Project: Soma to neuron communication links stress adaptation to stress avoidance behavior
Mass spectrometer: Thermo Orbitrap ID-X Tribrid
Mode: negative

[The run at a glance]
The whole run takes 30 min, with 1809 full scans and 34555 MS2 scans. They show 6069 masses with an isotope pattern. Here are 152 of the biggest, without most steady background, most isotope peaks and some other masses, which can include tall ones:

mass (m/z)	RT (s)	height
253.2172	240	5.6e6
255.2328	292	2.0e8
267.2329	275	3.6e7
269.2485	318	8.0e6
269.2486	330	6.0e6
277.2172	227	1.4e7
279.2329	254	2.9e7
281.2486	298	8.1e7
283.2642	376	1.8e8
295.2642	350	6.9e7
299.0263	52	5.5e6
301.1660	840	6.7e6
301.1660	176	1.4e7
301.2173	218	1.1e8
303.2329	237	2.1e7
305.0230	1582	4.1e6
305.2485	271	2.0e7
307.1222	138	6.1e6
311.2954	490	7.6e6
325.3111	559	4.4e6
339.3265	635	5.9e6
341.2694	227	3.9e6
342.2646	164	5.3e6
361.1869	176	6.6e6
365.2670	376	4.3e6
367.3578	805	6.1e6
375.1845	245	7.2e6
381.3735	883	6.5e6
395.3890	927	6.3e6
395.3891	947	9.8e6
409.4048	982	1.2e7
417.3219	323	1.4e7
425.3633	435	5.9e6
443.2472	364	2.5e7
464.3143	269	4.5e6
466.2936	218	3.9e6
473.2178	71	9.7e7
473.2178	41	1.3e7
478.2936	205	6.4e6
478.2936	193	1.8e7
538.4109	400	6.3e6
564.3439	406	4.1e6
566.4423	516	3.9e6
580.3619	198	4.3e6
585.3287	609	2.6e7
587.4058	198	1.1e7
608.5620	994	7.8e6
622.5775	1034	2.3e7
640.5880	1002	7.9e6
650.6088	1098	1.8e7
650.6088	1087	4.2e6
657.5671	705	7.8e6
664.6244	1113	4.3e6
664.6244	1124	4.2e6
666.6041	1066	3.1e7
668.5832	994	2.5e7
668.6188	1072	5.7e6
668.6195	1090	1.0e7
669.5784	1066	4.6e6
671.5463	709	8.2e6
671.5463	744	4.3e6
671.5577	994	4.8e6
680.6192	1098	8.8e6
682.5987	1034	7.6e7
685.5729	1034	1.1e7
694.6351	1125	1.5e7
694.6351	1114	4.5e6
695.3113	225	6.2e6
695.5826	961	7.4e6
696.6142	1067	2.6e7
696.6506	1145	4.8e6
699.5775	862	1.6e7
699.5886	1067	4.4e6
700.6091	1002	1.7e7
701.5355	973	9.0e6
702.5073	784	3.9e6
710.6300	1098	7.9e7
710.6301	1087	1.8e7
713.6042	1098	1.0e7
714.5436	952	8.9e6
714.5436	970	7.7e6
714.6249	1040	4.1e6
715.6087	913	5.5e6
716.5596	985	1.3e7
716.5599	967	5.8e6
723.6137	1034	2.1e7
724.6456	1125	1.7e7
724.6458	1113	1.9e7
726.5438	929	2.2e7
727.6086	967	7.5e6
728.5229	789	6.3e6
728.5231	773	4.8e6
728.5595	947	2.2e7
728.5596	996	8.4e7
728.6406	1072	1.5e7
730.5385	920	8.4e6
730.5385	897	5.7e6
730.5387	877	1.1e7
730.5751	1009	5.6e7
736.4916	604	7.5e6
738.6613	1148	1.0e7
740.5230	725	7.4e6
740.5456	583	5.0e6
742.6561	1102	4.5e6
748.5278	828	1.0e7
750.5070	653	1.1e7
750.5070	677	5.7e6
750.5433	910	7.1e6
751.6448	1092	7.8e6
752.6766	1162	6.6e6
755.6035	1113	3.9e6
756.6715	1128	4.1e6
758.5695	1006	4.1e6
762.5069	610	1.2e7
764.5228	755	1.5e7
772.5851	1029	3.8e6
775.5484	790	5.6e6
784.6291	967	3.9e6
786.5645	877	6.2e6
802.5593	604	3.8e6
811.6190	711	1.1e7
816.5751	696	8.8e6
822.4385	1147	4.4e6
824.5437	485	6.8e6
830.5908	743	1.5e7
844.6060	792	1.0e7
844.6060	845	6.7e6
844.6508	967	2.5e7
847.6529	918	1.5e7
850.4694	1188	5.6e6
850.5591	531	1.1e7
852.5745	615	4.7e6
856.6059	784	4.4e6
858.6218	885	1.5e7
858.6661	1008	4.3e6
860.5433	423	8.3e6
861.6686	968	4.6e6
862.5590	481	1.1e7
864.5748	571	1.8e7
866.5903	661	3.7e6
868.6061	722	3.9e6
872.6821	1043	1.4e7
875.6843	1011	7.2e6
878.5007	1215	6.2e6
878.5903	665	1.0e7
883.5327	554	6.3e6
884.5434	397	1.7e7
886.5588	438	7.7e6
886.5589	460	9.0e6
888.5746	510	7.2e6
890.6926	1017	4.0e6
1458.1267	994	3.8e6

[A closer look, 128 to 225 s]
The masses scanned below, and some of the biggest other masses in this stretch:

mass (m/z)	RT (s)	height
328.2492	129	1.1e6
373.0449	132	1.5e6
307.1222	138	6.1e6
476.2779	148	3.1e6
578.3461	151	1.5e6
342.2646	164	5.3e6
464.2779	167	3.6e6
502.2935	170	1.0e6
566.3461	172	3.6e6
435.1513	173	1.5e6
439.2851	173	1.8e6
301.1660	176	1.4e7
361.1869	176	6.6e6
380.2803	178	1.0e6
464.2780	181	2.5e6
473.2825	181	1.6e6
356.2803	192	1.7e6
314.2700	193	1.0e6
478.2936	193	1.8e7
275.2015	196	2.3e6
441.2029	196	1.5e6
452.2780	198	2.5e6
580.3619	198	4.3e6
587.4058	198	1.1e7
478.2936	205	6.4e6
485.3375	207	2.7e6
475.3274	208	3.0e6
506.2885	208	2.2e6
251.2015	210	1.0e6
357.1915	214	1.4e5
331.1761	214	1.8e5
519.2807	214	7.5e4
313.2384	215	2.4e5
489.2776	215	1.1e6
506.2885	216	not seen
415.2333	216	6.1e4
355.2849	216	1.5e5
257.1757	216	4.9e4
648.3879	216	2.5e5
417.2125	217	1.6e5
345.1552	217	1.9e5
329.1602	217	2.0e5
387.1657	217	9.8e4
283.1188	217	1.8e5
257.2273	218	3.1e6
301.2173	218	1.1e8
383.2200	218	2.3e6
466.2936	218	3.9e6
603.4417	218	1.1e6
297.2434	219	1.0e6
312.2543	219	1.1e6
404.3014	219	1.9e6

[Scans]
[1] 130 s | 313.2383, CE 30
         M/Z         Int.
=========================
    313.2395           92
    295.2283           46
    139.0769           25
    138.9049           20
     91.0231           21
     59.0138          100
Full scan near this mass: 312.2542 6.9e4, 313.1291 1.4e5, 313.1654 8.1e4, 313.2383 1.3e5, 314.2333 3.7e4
Composition C18H33O4-; not identified further. (p = 0.99).
Peak formulas, by exact mass:
  m/z 59.0138 C2H3O2-
  m/z 139.0769 C8H11O2-
  m/z 295.2283 C18H31O3-
  m/z 313.2395 C18H33O4- precursor

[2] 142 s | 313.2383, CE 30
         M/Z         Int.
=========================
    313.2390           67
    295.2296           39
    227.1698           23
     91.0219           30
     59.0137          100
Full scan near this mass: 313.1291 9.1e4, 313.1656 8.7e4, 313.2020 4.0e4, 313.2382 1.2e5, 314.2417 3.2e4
Composition C18H33O4-; not identified further. A better scan would help confirm this. (p = 0.97) The spectrum may be mixed.
Peak formulas, by exact mass:
  m/z 59.0137 C2H3O2-
  m/z 313.2390 C18H33O4- precursor

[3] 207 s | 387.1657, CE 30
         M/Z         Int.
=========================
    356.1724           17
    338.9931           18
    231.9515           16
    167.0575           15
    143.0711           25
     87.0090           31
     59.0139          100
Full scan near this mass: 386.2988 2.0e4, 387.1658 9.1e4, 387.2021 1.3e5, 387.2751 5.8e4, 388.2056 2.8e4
Composition C18H27O9-; not identified further. (p = 0.99).
Peak formulas, by exact mass:
  m/z 59.0139 C2H3O2-
  m/z 87.0090 C3H3O3-
  m/z 143.0711 C7H11O3-

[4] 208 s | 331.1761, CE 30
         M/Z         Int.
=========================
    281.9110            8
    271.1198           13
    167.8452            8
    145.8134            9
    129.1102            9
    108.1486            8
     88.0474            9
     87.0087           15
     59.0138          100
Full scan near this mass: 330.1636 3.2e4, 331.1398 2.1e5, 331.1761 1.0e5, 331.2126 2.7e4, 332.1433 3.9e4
Composition C16H27O7-; not identified further. (p = 0.98).
Peak formulas, by exact mass:
  m/z 59.0138 C2H3O2-
  m/z 87.0087 C3H3O3-

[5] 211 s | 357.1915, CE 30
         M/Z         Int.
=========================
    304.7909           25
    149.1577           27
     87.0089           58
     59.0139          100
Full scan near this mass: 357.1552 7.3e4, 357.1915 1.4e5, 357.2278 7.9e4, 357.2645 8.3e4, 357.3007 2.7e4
Composition C18H29O7-; not identified further. (p = 0.95).
Peak formulas, by exact mass:
  m/z 59.0139 C2H3O2-
  m/z 87.0089 C3H3O3-

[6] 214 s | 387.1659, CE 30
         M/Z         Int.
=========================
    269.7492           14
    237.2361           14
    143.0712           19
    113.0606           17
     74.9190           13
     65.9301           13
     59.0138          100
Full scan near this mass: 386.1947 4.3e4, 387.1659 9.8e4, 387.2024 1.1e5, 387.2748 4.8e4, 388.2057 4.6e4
Composition C18H27O9-; not identified further. (p = 0.98).
Peak formulas, by exact mass:
  m/z 59.0138 C2H3O2-
  m/z 113.0606 C6H9O2-
  m/z 143.0712 C7H11O3-

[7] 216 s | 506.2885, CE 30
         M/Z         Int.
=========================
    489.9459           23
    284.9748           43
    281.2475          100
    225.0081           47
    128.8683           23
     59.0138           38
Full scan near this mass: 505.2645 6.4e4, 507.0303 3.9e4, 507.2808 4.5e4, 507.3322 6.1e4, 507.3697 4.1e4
Composition C24H45NO8P-; not identified further. A better scan would help confirm this.

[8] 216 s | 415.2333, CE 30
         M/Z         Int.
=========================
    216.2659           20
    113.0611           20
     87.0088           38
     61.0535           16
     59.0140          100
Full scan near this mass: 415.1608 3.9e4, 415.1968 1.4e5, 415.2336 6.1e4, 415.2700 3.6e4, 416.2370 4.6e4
Unknown. The spectrum may be mixed.

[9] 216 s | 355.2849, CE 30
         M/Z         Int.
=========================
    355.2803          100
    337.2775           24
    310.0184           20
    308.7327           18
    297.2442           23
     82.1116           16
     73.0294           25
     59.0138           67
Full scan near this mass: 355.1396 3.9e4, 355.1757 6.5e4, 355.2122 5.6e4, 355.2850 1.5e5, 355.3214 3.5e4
Unassigned. The spectrum may be mixed.

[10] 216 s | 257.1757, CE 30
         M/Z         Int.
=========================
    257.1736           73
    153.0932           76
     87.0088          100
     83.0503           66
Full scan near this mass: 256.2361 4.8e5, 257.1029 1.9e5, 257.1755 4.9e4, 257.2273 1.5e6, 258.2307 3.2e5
Composition C14H25O4-; not identified further. (p = 0.99).
Peak formulas, by exact mass:
  m/z 83.0503 C5H7O-
  m/z 87.0088 C3H3O3-
  m/z 257.1736 C14H25O4- precursor

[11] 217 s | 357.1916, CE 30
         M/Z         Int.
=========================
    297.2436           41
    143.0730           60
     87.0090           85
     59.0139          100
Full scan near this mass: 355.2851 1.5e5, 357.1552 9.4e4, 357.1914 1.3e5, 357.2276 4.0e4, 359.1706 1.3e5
Composition C18H29O7-; not identified further. (p = 0.98).
Peak formulas, by exact mass:
  m/z 59.0139 C2H3O2-
  m/z 87.0090 C3H3O3-

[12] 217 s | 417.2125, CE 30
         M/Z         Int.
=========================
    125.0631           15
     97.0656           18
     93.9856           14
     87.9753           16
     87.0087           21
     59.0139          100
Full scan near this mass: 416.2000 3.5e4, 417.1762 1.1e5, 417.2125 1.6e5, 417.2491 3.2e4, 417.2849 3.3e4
Composition C20H33O9-; not identified further. (p = 0.97).
Peak formulas, by exact mass:
  m/z 59.0139 C2H3O2-
  m/z 87.0087 C3H3O3-
  m/z 97.0656 C6H9O-

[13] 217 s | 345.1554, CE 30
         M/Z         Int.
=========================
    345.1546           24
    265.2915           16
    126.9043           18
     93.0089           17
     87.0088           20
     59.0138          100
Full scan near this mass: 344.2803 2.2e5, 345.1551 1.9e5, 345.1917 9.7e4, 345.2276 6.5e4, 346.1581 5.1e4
Ion formula probably C16H25O8-. A better scan would help confirm this. (p = 0.90) The spectrum may be mixed.
Peak formulas, by exact mass:
  m/z 59.0138 C2H3O2-
  m/z 87.0088 C3H3O3-
  m/z 345.1546 C16H25O8- precursor

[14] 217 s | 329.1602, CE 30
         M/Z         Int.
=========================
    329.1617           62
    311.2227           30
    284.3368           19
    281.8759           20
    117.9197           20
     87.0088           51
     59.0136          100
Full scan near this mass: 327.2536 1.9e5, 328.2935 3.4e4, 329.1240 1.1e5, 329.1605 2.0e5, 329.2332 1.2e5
Composition C16H25O7-; not identified further. A better scan would help confirm this. (p = 0.93) The spectrum may be mixed.
Peak formulas, by exact mass:
  m/z 59.0136 C2H3O2-
  m/z 87.0088 C3H3O3-
  m/z 329.1617 C16H25O7- precursor

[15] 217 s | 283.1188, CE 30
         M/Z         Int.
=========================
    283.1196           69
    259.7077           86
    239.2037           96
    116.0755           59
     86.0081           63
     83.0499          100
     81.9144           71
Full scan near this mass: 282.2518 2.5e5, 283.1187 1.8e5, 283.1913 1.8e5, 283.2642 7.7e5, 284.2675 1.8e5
Ion formula probably C14H19O6-. A better scan would help confirm this. The spectrum may be mixed.

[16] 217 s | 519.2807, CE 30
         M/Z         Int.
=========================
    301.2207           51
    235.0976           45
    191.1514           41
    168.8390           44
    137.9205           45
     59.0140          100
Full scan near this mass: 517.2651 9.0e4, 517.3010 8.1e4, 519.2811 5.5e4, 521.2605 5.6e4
Ion formula probably C25H43O11-. This ion alone may not settle the call.

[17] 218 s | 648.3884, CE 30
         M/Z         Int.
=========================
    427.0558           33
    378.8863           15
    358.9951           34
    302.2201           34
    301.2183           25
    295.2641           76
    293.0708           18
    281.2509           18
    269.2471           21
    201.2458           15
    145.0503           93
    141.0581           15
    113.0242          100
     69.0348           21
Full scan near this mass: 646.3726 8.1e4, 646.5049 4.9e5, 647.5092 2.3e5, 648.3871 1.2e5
Tentatively the lipid PC 24:2;O2 (C32H60NO10P, [M-H]-). (p = 0.95).
Peak formulas, by exact mass:
  m/z 69.0348 C4H5O-
  m/z 113.0242 C5H5O3-
  m/z 141.0581 C10H7N-•
  m/z 145.0503 C6H9O4-
  m/z 295.2641 C19H35O2-

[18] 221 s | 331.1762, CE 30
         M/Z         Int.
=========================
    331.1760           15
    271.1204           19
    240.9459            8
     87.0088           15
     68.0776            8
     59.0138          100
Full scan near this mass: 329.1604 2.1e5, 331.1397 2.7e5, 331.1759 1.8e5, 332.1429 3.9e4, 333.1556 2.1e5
Composition C16H27O7-; not identified further. (p = 0.98).
Peak formulas, by exact mass:
  m/z 59.0138 C2H3O2-
  m/z 87.0088 C3H3O3-
  m/z 331.1760 C16H27O7- precursor

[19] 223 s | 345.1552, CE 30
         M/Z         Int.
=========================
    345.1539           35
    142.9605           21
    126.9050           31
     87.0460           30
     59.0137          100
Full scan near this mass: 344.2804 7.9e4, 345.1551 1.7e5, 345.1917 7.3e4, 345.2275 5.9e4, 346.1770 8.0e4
Composition C16H25O8-; not identified further. (p = 0.91).
Peak formulas, by exact mass:
  m/z 59.0137 C2H3O2-
  m/z 87.0460 C4H7O2-
  m/z 345.1539 C16H25O8- precursor

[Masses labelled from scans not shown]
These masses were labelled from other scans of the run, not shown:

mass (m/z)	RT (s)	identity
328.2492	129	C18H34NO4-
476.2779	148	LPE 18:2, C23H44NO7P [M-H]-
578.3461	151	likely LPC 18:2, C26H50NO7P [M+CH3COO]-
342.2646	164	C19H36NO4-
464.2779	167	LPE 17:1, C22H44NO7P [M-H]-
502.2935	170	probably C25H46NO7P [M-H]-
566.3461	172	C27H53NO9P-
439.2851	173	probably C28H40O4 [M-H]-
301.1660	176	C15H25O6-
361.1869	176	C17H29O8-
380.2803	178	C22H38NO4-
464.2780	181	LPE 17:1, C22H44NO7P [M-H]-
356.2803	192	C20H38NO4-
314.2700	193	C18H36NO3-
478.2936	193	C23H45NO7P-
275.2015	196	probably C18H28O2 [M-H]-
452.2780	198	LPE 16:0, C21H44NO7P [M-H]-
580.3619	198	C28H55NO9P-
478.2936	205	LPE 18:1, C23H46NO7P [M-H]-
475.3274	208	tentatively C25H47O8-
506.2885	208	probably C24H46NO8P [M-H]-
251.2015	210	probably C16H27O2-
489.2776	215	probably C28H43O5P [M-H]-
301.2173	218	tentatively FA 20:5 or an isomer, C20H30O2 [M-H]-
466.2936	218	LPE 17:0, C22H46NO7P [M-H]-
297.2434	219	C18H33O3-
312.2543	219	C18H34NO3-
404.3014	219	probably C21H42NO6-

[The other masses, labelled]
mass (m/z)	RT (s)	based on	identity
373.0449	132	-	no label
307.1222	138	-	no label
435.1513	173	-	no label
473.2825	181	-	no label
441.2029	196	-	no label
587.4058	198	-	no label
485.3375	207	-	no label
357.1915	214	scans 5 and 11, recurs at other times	C18H29O7- (perhaps background, or a peak's tail)
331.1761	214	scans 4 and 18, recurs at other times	C16H27O7- (perhaps background, or a peak's tail)
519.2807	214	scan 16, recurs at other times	tentatively C25H43O11- (perhaps background, or a peak's tail)
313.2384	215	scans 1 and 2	C18H33O4-
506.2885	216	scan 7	probably C24H45NO8P- (not in the survey scan, so doubtful)
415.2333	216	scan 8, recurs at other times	no label (perhaps background, or a peak's tail)
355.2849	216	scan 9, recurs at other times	no label (perhaps background, or a peak's tail)
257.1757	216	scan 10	C14H25O4-
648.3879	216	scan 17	tentatively PC 24:2;O2, C32H60NO10P [M-H]-
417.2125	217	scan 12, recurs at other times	C20H33O9- (perhaps background, or a peak's tail)
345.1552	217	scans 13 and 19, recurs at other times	tentatively C16H25O8- (the spectrum may be mixed) (perhaps background, or a peak's tail)
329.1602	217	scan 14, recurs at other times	probably C16H25O7- (the spectrum may be mixed) (perhaps background, or a peak's tail)
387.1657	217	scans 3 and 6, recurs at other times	C18H27O9- (perhaps background, or a peak's tail)
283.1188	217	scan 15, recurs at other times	tentatively C14H19O6- (the spectrum may be mixed) (perhaps background, or a peak's tail)
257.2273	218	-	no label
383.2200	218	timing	probably [M-H+CH3COONa]- of the molecule that gives 301.2173 (tentatively FA 20:5 or an isomer)
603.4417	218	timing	probably [2M-H]- of the molecule that gives 301.2173 (tentatively FA 20:5 or an isomer)

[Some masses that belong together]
- At 218 s, 3 masses probably come from one molecule, tentatively FA 20:5 or an isomer (C20H30O2): 301.2173 [M-H]-, 383.2200 [M-H+CH3COONa]- and 603.4417 [2M-H]-.